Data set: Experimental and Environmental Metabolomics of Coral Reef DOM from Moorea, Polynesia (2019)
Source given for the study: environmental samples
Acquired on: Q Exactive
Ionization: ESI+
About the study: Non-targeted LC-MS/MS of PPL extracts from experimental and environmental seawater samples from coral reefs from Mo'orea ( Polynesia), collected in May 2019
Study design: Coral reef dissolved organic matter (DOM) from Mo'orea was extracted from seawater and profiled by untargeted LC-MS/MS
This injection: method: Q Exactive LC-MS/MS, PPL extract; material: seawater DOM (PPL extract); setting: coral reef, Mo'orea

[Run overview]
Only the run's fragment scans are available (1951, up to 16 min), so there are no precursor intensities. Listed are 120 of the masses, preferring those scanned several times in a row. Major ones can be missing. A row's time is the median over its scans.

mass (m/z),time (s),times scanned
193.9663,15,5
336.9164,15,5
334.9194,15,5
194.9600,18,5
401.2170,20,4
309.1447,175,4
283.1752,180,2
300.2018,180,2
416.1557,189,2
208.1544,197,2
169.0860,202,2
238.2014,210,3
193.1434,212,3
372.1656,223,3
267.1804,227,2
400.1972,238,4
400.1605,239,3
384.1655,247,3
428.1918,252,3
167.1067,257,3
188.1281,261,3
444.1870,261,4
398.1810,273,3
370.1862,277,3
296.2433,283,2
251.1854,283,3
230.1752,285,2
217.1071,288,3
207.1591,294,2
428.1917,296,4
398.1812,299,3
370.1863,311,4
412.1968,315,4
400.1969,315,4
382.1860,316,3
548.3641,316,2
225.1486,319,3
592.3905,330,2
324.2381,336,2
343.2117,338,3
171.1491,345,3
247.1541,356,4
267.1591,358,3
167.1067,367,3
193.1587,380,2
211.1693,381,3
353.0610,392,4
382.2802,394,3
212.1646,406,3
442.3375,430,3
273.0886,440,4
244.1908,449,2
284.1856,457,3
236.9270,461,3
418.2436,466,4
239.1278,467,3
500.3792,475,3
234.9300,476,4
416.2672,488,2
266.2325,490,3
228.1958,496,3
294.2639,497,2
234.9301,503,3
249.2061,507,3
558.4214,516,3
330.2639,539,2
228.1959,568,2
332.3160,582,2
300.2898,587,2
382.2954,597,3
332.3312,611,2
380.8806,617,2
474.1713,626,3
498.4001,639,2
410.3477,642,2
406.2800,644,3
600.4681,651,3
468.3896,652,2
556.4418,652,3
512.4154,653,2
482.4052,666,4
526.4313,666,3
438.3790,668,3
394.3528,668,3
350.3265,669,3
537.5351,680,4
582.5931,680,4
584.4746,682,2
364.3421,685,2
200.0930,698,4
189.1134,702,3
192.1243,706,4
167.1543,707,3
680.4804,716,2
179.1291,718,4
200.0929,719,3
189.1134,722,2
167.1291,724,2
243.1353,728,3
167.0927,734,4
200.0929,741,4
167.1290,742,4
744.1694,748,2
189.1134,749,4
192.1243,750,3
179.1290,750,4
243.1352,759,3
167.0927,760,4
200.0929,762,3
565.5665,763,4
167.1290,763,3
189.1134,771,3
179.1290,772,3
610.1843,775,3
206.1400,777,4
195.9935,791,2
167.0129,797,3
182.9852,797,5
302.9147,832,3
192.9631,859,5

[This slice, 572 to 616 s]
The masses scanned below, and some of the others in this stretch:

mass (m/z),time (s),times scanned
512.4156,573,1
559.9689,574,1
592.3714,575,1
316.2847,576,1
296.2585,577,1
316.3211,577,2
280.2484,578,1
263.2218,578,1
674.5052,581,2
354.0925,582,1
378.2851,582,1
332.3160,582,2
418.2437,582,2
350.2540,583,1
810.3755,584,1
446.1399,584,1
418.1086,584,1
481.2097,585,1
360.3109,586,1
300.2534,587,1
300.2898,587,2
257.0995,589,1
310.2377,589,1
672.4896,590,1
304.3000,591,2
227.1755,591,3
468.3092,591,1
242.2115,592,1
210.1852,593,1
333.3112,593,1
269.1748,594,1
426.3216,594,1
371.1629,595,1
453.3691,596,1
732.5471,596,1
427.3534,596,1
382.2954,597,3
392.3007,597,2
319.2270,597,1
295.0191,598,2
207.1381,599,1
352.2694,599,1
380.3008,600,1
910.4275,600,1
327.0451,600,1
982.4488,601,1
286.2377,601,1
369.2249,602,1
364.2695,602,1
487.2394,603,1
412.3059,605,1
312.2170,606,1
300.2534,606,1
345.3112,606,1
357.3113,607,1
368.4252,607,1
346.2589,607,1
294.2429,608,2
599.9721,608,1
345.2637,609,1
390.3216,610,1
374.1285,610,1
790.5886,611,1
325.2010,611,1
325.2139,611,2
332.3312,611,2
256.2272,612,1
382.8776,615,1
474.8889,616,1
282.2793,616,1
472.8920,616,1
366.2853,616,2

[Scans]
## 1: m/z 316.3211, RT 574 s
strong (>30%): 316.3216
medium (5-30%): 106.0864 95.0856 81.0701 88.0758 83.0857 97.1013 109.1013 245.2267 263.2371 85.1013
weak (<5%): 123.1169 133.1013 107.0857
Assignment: Composition C19H42NO2+; not identified further.
Assigned peaks: 316.3216 = C19H42NO2+ (precursor); 123.1169 = C9H15+; 109.1013 = C8H13+; 107.0857 = C8H11+; 97.1013 = C7H13+; 95.0856 = C7H11+; 85.1013 = C6H13+; 83.0857 = C6H11+; 81.0701 = C6H9+

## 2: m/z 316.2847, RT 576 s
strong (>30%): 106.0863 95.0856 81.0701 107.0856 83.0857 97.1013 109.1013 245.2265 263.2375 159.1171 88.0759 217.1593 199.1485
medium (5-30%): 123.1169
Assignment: Composition C18H38NO3+; not identified further.
Assigned peaks: 263.2375 = C18H31O+ loss of 2 H2O + NH3; 245.2265 = C18H29+; 159.1171 = C12H15+; 123.1169 = C9H15+; 109.1013 = C8H13+; 107.0856 = C8H11+; 97.1013 = C7H13+; 95.0856 = C7H11+; 83.0857 = C6H11+; 81.0701 = C6H9+

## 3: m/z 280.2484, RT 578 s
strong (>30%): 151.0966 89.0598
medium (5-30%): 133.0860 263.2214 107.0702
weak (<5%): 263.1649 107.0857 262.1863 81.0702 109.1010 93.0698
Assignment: Ion C14H34NO4+, likely [M+NH4]+ of C14H30O4; structure open. Class: Organooxygen compounds.
Assigned peaks: 263.2214 = C14H31O4+ loss of NH3; 151.0966 = C6H15O4+ loss of C8H19N; 107.0702 = C4H11O3+ loss of C10H23NO
Candidates for C14H30O4 [M+NH4]+, with the chance of each: 0.43 2-[2-(2-octoxyethoxy)ethoxy]ethanol, CCCCCCCCOCCOCCOCCO; 0.57 none of these

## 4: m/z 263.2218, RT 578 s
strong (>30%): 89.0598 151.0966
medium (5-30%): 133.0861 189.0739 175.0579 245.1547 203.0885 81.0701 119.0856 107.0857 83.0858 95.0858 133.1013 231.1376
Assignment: Elutes with scan 3, and together they fit one molecule, C14H30O4, as [M+NH4]+ there and [M+H]+ here. Tentatively 2-[2-(2-octoxyethoxy)ethoxy]ethanol, CCCCCCCCOCCOCCOCCO or a related isomer (C14H30O4, [M+H]+). Class: Organooxygen compounds.
Assigned peaks: 151.0966 = C6H15O4+ loss of C8H16; 133.1013 = C10H13+; 119.0856 = C9H11+; 107.0857 = C8H11+; 95.0858 = C7H11+; 83.0858 = C6H11+; 81.0701 = C6H9+
Candidates for C14H30O4 [M+H]+, with the chance of each: 0.14 2-[2-(2-octoxyethoxy)ethoxy]ethanol, CCCCCCCCOCCOCCOCCO; 0.86 none of these

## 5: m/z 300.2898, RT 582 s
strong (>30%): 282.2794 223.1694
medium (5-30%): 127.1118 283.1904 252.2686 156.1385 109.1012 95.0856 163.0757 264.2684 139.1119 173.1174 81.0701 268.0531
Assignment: Ion C18H38NO2+, likely [M+H]+ of C18H37NO2; structure open.
Assigned peaks: 282.2794 = C18H36NO+ loss of H2O; 264.2684 = C18H34N+ loss of 2 H2O; 252.2686 = C17H34N+ loss of CH4O2; 156.1385 = C9H18NO+ loss of C9H20O; 139.1119 = C9H15O+; 127.1118 = C8H15O+ loss of C10H23NO; 109.1012 = C8H13+; 95.0856 = C7H11+; 81.0701 = C6H9+

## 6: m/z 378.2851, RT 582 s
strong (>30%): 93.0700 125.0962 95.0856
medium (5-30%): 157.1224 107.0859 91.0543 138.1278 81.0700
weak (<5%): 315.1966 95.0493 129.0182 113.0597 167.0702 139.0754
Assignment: Composition C19H40NO6+; not identified further.
Assigned peaks: 167.0702 = C9H11O3+; 157.1224 = C9H17O2+; 129.0182 = C5H5O4+; 125.0962 = C8H13O+; 113.0597 = C6H9O2+; 107.0859 = C8H11+; 95.0856 = C7H11+; 95.0493 = C6H7O+; 93.0700 = C7H9+; 91.0543 = C7H7+; 81.0700 = C6H9+

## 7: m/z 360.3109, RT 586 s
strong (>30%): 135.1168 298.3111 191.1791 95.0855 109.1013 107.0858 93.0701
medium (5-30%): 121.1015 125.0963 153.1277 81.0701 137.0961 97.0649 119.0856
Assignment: Composition C20H42NO4+; not identified further.
Assigned peaks: 298.3111 = C19H40NO+ loss of CH2O3; 191.1791 = C14H23+; 153.1277 = C10H17O+; 137.0961 = C9H13O+; 135.1168 = C10H15+; 125.0963 = C8H13O+; 121.1015 = C9H13+; 119.0856 = C9H11+; 109.1013 = C8H13+; 107.0858 = C8H11+; 97.0649 = C6H9O+; 95.0855 = C7H11+; 93.0701 = C7H9+; 81.0701 = C6H9+

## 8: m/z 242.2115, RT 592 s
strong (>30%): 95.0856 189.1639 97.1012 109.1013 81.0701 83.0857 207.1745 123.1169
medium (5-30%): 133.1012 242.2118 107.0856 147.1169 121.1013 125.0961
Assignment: Composition C14H28NO2+; not identified further.
Assigned peaks: 242.2118 = C14H28NO2+ (precursor); 207.1745 = C14H23O+ loss of H2O + NH3; 189.1639 = C14H21+ loss of 2 H2O + NH3; 147.1169 = C11H15+; 133.1012 = C10H13+; 125.0961 = C8H13O+ loss of C6H15NO; 123.1169 = C9H15+ loss of C5H13NO2; 121.1013 = C9H13+; 109.1013 = C8H13+ loss of C6H15NO2; 107.0856 = C8H11+; 97.1012 = C7H13+ loss of C7H15NO2; 95.0856 = C7H11+ loss of C7H17NO2; 83.0857 = C6H11+ loss of C8H17NO2; 81.0701 = C6H9+ loss of C8H19NO2

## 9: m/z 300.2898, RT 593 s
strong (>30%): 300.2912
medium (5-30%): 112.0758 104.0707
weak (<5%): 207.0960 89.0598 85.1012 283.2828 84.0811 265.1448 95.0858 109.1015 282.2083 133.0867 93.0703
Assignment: Ion C18H38NO2+, likely [M+H]+ of C18H37NO2; structure open.
Assigned peaks: 300.2912 = C18H38NO2+ (precursor); 112.0758 = C6H10NO+; 109.1015 = C8H13+; 104.0707 = C4H10NO2+ loss of C14H28; 95.0858 = C7H11+; 93.0703 = C7H9+; 85.1012 = C6H13+; 84.0811 = C5H10N+

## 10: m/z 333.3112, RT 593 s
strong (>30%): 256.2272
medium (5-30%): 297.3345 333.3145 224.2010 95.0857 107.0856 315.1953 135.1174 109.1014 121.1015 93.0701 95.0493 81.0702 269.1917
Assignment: Best ion formula, uncertain: C18H41N2O3+. Another ion of the same compound would help confirm this.
Assigned peaks: 333.3145 = C18H41N2O3+ (precursor); 256.2272 = C15H30NO2+; 135.1174 = C10H15+; 121.1015 = C9H13+; 109.1014 = C8H13+; 107.0856 = C8H11+; 95.0857 = C7H11+; 95.0493 = C6H7O+; 93.0701 = C7H9+; 81.0702 = C6H9+

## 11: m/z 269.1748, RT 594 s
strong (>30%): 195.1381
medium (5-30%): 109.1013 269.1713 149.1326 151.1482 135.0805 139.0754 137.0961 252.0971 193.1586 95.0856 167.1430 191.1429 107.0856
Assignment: Ion C15H25O4+, likely [M+H]+ of C15H24O4; structure open.
Assigned peaks: 195.1381 = C12H19O2+ loss of C3H6O2; 193.1586 = C13H21O+ loss of C2H4O3; 191.1429 = C13H19O+ loss of C2H6O3; 167.1430 = C11H19O+ loss of C4H6O3; 151.1482 = C11H19+ loss of C4H6O4; 149.1326 = C11H17+ loss of C4H8O4; 139.0754 = C8H11O2+ loss of C7H14O2; 137.0961 = C9H13O+ loss of C6H12O3; 135.0805 = C9H11O+ loss of C6H14O3; 109.1013 = C8H13+ loss of C7H12O4; 107.0856 = C8H11+ loss of C7H14O4; 95.0856 = C7H11+ loss of C8H14O4

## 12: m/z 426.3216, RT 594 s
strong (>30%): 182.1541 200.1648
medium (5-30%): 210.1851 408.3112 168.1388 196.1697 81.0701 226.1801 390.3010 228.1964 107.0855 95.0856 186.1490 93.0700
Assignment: Composition C24H44NO5+; not identified further.
Assigned peaks: 408.3112 = C24H42NO4+ loss of H2O; 390.3010 = C24H40NO3+ loss of 2 H2O; 228.1964 = C13H26NO2+ loss of C11H18O3; 226.1801 = C13H24NO2+; 210.1851 = C13H24NO+; 200.1648 = C11H22NO2+; 196.1697 = C12H22NO+; 186.1490 = C10H20NO2+; 182.1541 = C11H20NO+; 168.1388 = C10H18NO+; 107.0855 = C8H11+; 95.0856 = C7H11+; 93.0700 = C7H9+; 81.0701 = C6H9+

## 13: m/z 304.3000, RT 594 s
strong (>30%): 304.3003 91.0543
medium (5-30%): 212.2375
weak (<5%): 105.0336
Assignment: Benzododecinium, CCCCCCCCCCCC[N+](C)(C)Cc1ccccc1 or a close isomer (C21H38N, [M]+). Class: Benzene and substituted derivatives.
Assigned peaks: 304.3003 = C21H38N+ (precursor); 212.2375 = C14H30N+ loss of C7H8; 91.0543 = C7H7+

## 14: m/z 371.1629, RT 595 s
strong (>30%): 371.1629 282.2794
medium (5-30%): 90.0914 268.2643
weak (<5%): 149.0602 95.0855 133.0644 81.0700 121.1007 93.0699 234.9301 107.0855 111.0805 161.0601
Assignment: Low-mass fragments fit 95.0855 C7H11+, 90.0914 C4H12NO+. No confident formula. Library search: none.

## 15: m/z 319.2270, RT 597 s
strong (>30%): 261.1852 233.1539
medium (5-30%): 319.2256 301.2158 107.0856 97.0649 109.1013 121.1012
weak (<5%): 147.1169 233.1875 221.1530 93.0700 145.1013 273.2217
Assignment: Composition C20H31O3+; not identified further.
Assigned peaks: 319.2256 = C20H31O3+ (precursor); 301.2158 = C20H29O2+ loss of H2O; 261.1852 = C17H25O2+ loss of C3H6O; 233.1539 = C15H21O2+ loss of C5H10O; 147.1169 = C11H15+ loss of C9H16O3; 121.1012 = C9H13+ loss of C11H18O3; 109.1013 = C8H13+; 107.0856 = C8H11+; 97.0649 = C6H9O+

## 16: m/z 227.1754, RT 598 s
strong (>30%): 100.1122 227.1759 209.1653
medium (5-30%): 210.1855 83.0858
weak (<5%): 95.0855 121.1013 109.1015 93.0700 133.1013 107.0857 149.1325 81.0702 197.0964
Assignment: Composition C12H23N2O2+; not identified further.
Assigned peaks: 227.1759 = C12H23N2O2+ (precursor); 209.1653 = C12H21N2O+ loss of H2O; 100.1122 = C6H14N+ loss of C6H9NO2; 83.0858 = C6H11+ loss of C6H12N2O2

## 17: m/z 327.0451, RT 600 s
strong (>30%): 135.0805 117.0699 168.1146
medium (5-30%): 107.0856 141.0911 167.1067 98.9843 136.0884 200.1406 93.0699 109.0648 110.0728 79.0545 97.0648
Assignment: Low-mass fragments fit 117.0699 C9H9+, 109.0648 C7H9O+, 107.0856 C8H11+, 97.0648 C6H9O+, 93.0699 C7H9+, 79.0545 C6H7+. Tentative formulas, best first: C15H16ClO4S+ 0.22. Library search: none.

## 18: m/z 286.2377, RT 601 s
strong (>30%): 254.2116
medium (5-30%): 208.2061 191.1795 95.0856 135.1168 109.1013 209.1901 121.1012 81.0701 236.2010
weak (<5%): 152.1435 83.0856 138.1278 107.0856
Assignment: Ion C16H32NO3+, likely [M+H]+ of C16H31NO3; structure open.
Assigned peaks: 254.2116 = C15H28NO2+ loss of CH4O; 236.2010 = C15H26NO+; 209.1901 = C14H25O+ loss of C2H7NO2; 208.2061 = C14H26N+ loss of C2H6O3; 191.1795 = C14H23+; 152.1435 = C10H18N+ loss of C6H14O3; 135.1168 = C10H15+; 121.1012 = C9H13+; 109.1013 = C8H13+ loss of C8H19NO3; 95.0856 = C7H11+ loss of C9H21NO3; 81.0701 = C6H9+

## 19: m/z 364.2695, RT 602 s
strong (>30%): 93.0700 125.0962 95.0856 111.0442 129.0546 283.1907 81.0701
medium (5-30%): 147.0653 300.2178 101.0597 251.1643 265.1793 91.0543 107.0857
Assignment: Composition C18H38NO6+; not identified further.
Assigned peaks: 300.2178 = C16H30NO4+; 283.1907 = C16H27O4+; 265.1793 = C16H25O3+; 251.1643 = C15H23O3+; 147.0653 = C6H11O4+; 129.0546 = C6H9O3+; 125.0962 = C8H13O+; 111.0442 = C6H7O2+; 107.0857 = C8H11+; 101.0597 = C5H9O2+; 95.0856 = C7H11+; 93.0700 = C7H9+; 91.0543 = C7H7+; 81.0701 = C6H9+

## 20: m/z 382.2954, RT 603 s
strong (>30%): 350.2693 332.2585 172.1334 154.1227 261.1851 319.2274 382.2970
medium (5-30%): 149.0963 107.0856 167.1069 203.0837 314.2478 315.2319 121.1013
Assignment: Composition C22H40NO4+; not identified further.
Assigned peaks: 382.2970 = C22H40NO4+ (precursor); 350.2693 = C21H36NO3+ loss of CH4O; 332.2585 = C21H34NO2+; 319.2274 = C20H31O3+; 315.2319 = C21H31O2+; 314.2478 = C21H32NO+; 172.1334 = C9H18NO2+; 167.1069 = C10H15O2+; 154.1227 = C9H16NO+; 149.0963 = C10H13O+; 121.1013 = C9H13+; 107.0856 = C8H11+

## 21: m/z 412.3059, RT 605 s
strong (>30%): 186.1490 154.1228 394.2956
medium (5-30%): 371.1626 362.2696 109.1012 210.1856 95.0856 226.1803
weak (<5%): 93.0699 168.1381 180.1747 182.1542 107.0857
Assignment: Ion C23H42NO5+, likely [M+H]+ of C23H41NO5; structure open.
Assigned peaks: 394.2956 = C23H40NO4+ loss of H2O; 362.2696 = C22H36NO3+; 226.1803 = C13H24NO2+ loss of C10H18O3; 210.1856 = C13H24NO+; 186.1490 = C10H20NO2+; 182.1542 = C11H20NO+; 180.1747 = C12H22N+; 168.1381 = C10H18NO+; 154.1228 = C9H16NO+; 109.1012 = C8H13+; 107.0857 = C8H11+; 95.0856 = C7H11+; 93.0699 = C7H9+

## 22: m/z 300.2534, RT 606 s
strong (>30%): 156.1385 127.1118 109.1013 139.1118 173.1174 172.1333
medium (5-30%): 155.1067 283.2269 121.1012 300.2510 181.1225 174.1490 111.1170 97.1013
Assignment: Composition C17H34NO3+; not identified further.
Assigned peaks: 300.2510 = C17H34NO3+ (precursor); 283.2269 = C17H31O3+ loss of NH3; 174.1490 = C9H20NO2+ loss of C8H14O; 173.1174 = C9H17O3+ loss of C8H17N; 172.1333 = C9H18NO2+ loss of C8H16O; 156.1385 = C9H18NO+ loss of C8H16O2; 155.1067 = C9H15O2+ loss of C8H19NO; 139.1118 = C9H15O+ loss of C8H19NO2; 127.1118 = C8H15O+ loss of C9H19NO2; 121.1012 = C9H13+; 111.1170 = C8H15+ loss of C9H19NO3; 109.1013 = C8H13+ loss of C9H21NO3; 97.1013 = C7H13+

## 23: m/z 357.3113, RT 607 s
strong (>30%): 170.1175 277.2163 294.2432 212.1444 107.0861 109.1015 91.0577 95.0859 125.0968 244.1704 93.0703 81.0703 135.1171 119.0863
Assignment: Best ion formula, uncertain: C20H41N2O3+. The call may need more than this one scan.
Assigned peaks: 294.2432 = C18H32NO2+; 170.1175 = C9H16NO2+ loss of C11H25NO; 135.1171 = C10H15+; 125.0968 = C8H13O+; 119.0863 = C9H11+; 109.1015 = C8H13+; 107.0861 = C8H11+; 95.0859 = C7H11+; 93.0703 = C7H9+; 81.0703 = C6H9+
Candidates for C20H40N2O3 [M+H]+, with the chance of each: 0.21 carboxymethyl-dimethyl-[3-(tridecanoylamino)propyl]azanium, CCCCCCCCCCCCC(=O)NCCC[N+](C)(C)CC(=O)[O-]; 0.14 2,5-diaminopentanoic acid pentadecanoic acid, CCCCCCCCCCCCCCC(=O)NC(CCCN)C(=O)O; 0.65 none of these

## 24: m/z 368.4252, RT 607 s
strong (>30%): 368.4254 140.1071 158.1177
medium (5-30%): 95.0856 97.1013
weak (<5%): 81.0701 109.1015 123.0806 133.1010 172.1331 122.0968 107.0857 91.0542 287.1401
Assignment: Low-mass fragments fit 158.1177 C8H16NO2+, 140.1071 C8H14NO+, 97.1013 C7H13+, 95.0856 C7H11+. No confident formula. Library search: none.

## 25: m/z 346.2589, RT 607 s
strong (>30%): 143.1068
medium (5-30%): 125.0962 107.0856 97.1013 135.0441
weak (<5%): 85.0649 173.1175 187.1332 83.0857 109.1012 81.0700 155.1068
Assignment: Best ion formula, uncertain: C18H36NO5+.
Assigned peaks: 143.1068 = C8H15O2+; 135.0441 = C8H7O2+; 125.0962 = C8H13O+; 107.0856 = C8H11+; 97.1013 = C7H13+; 85.0649 = C5H9O+

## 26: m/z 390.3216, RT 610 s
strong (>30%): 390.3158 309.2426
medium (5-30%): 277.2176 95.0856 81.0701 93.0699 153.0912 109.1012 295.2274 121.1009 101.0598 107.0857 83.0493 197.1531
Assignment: Low-mass fragments fit 153.0912 C9H13O2+, 121.1009 C9H13+, 109.1012 C8H13+, 107.0857 C8H11+, 101.0598 C5H9O2+, 95.0856 C7H11+, 93.0699 C7H9+, 83.0493 C5H7O+, 81.0701 C6H9+. No confident formula. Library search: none.

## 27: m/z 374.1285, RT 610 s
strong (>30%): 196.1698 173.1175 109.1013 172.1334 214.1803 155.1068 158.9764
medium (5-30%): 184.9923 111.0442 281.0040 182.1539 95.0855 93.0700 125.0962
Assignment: Low-mass fragments fit 173.1175 C9H17O3+, 172.1334 C9H18NO2+, 155.1068 C9H15O2+, 125.0962 C8H13O+, 111.0442 C6H7O2+, 109.1013 C8H13+, 95.0855 C7H11+, 93.0700 C7H9+. Tentative formulas, best first: C18H26Cl2NO3+ 0.13. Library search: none.

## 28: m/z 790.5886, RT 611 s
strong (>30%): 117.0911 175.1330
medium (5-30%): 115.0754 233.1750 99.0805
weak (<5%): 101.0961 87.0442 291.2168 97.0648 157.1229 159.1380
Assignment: Likely CC(O)COC(C)COC(C)COC(C)COC(C)COC(C)COC(C)COC(C)COC(C)COC(C)COC(C)COC(C)COC(C)CO (C39H80O14, [M+NH4]+). Class: Organooxygen compounds.
Assigned peaks: 233.1750 = C12H25O4+; 175.1330 = C9H19O3+; 117.0911 = C6H13O2+; 115.0754 = C6H11O2+; 101.0961 = C6H13O+; 99.0805 = C6H11O+
Candidates for C39H80O14 [M+NH4]+, with the chance of each: 0.76 CC(O)COC(C)COC(C)COC(C)COC(C)COC(C)COC(C)COC(C)COC(C)COC(C)COC(C)COC(C)COC(C)CO; 0.24 none of these

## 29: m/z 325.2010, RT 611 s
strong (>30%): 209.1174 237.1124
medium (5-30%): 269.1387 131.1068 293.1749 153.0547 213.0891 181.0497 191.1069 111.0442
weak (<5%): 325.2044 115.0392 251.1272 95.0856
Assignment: Ion C18H29O5+, likely [M+H]+ of C18H28O5; structure open.
Assigned peaks: 325.2044 = C18H29O5+ (precursor); 293.1749 = C17H25O4+ loss of CH4O; 269.1387 = C14H21O5+ loss of C4H8; 237.1124 = C13H17O4+ loss of C5H12O; 209.1174 = C12H17O3+ loss of C6H12O2; 191.1069 = C12H15O2+ loss of C6H14O3; 181.0497 = C9H9O4+ loss of C9H20O; 153.0547 = C8H9O3+ loss of C10H20O2; 131.1068 = C7H15O2+ loss of C11H14O3; 111.0442 = C6H7O2+

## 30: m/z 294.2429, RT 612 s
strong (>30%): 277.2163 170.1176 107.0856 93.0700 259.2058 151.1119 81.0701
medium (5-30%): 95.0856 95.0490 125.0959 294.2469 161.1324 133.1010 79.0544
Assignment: Composition C18H32NO2+; not identified further.
Assigned peaks: 277.2163 = C18H29O2+ loss of NH3; 259.2058 = C18H27O+ loss of H2O + NH3; 170.1176 = C9H16NO2+ loss of C9H16; 161.1324 = C12H17+ loss of C6H15NO2; 151.1119 = C10H15O+ loss of C8H17NO; 133.1010 = C10H13+ loss of C8H19NO2; 125.0959 = C8H13O+ loss of C10H19NO; 107.0856 = C8H11+ loss of C10H21NO2; 95.0856 = C7H11+ loss of C11H21NO2; 95.0490 = C6H7O+ loss of C12H25NO; 93.0700 = C7H9+; 81.0701 = C6H9+; 79.0544 = C6H7+

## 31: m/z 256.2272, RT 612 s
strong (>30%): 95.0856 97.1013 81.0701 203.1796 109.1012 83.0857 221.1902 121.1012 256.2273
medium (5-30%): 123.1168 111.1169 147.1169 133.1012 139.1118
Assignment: Composition C15H30NO2+; not identified further.
Assigned peaks: 256.2273 = C15H30NO2+ (precursor); 221.1902 = C15H25O+ loss of H2O + NH3; 203.1796 = C15H23+ loss of 2 H2O + NH3; 139.1118 = C9H15O+ loss of C6H15NO; 133.1012 = C10H13+; 123.1168 = C9H15+ loss of C6H15NO2; 121.1012 = C9H13+; 111.1169 = C8H15+ loss of C7H15NO2; 109.1012 = C8H13+ loss of C7H17NO2; 97.1013 = C7H13+ loss of C8H17NO2; 95.0856 = C7H11+ loss of C8H19NO2; 83.0857 = C6H11+ loss of C9H19NO2; 81.0701 = C6H9+ loss of C9H21NO2

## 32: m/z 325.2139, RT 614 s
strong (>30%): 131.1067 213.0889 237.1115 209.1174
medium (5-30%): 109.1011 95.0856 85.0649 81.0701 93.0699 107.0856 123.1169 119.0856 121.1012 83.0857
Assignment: Best ion formula, uncertain: C15H34O5P+. This scan alone may not settle the call.
Assigned peaks: 213.0889 = C7H18O5P+ loss of C8H16; 131.1067 = C7H15O2+ loss of C8H19O3P; 123.1169 = C9H15+; 121.1012 = C9H13+; 119.0856 = C9H11+; 109.1011 = C8H13+; 107.0856 = C8H11+; 95.0856 = C7H11+; 93.0699 = C7H9+; 85.0649 = C5H9O+; 83.0857 = C6H11+; 81.0701 = C6H9+

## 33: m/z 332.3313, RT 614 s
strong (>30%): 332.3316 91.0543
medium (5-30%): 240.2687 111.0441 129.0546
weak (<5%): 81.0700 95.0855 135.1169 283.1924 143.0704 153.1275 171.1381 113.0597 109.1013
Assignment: Composition C23H42N+; not identified further. Class: Benzene and substituted derivatives.
Assigned peaks: 332.3316 = C23H42N+ (precursor); 240.2687 = C16H34N+ loss of C7H8; 135.1169 = C10H15+ loss of C13H27N; 109.1013 = C8H13+; 95.0855 = C7H11+; 91.0543 = C7H7+; 81.0700 = C6H9+

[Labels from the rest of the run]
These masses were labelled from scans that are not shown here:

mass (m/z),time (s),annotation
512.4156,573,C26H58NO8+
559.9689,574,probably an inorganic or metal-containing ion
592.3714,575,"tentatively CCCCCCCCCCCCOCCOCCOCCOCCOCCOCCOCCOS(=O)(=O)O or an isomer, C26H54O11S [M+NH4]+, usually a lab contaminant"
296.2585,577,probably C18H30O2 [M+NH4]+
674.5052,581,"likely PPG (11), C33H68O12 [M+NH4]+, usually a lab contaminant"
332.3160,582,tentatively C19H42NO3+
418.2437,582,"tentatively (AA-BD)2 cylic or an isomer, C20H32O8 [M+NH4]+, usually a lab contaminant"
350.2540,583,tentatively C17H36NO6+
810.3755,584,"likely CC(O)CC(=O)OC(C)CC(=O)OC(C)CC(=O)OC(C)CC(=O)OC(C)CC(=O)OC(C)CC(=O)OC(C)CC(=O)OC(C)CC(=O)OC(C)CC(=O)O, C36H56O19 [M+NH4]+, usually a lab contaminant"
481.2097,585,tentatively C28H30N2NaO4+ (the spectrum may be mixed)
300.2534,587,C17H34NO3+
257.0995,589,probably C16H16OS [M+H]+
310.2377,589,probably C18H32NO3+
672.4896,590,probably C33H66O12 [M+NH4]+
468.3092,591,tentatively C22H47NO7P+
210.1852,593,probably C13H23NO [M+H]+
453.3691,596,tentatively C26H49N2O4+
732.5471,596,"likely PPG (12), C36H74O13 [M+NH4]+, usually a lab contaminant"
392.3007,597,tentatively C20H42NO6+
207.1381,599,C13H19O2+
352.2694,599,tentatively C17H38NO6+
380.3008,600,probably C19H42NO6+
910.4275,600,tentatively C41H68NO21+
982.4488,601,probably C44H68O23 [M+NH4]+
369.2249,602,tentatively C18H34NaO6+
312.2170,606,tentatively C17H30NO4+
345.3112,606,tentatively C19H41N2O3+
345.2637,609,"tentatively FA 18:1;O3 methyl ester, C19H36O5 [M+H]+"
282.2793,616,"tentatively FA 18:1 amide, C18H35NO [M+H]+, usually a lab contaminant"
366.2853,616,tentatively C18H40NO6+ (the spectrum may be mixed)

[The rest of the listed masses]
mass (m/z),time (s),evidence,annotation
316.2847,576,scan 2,C18H38NO3+
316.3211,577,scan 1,C19H42NO2+
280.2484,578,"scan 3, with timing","probably [M+NH4]+ of the molecule that gives 263.2218 (tentatively 2-[2-(2-octoxyethoxy)ethoxy]ethanol or an isomer), usually a lab contaminant"
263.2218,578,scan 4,"tentatively 2-[2-(2-octoxyethoxy)ethoxy]ethanol or an isomer, C14H30O4 [M+H]+, usually a lab contaminant"
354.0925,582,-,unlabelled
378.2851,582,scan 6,C19H40NO6+
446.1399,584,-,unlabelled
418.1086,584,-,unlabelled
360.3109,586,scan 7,C20H42NO4+
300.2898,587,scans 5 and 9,probably C18H37NO2 [M+H]+
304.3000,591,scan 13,"Benzododecinium or an isomer, C21H38N [M]+, usually a lab contaminant"
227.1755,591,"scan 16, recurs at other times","C12H23N2O2+ (perhaps background, or a peak's tail)"
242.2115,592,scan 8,C14H28NO2+
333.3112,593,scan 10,tentatively C18H41N2O3+
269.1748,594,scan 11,probably C15H24O4 [M+H]+
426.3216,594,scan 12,C24H44NO5+
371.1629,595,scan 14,unlabelled
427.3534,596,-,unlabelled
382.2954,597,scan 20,C22H40NO4+
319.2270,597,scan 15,C20H31O3+
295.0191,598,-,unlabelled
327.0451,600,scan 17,unlabelled
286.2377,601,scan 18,probably C16H31NO3 [M+H]+
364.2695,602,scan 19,C18H38NO6+
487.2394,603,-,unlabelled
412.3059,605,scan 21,probably C23H41NO5 [M+H]+
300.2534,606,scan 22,C17H34NO3+
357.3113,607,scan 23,tentatively C20H41N2O3+
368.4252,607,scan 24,unlabelled
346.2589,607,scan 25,tentatively C18H36NO5+
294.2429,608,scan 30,C18H32NO2+
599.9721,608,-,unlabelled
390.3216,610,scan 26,unlabelled
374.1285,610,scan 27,unlabelled
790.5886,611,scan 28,"likely CC(O)COC(C)COC(C)COC(C)COC(C)COC(C)COC(C)COC(C)COC(C)COC(C)COC(C)COC(C)COC(C)CO, C39H80O14 [M+NH4]+, usually a lab contaminant"
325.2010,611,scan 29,probably C18H28O5 [M+H]+
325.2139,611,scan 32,tentatively C15H34O5P+
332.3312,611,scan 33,C23H42N+
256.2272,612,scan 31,C15H30NO2+
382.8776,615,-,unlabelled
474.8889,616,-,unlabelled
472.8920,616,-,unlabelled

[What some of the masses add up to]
- At 578 s, 2 masses probably come from one molecule, tentatively 2-[2-(2-octoxyethoxy)ethoxy]ethanol or an isomer (C14H30O4), usually a lab contaminant: 263.2218 [M+H]+ and 280.2484 [M+NH4]+.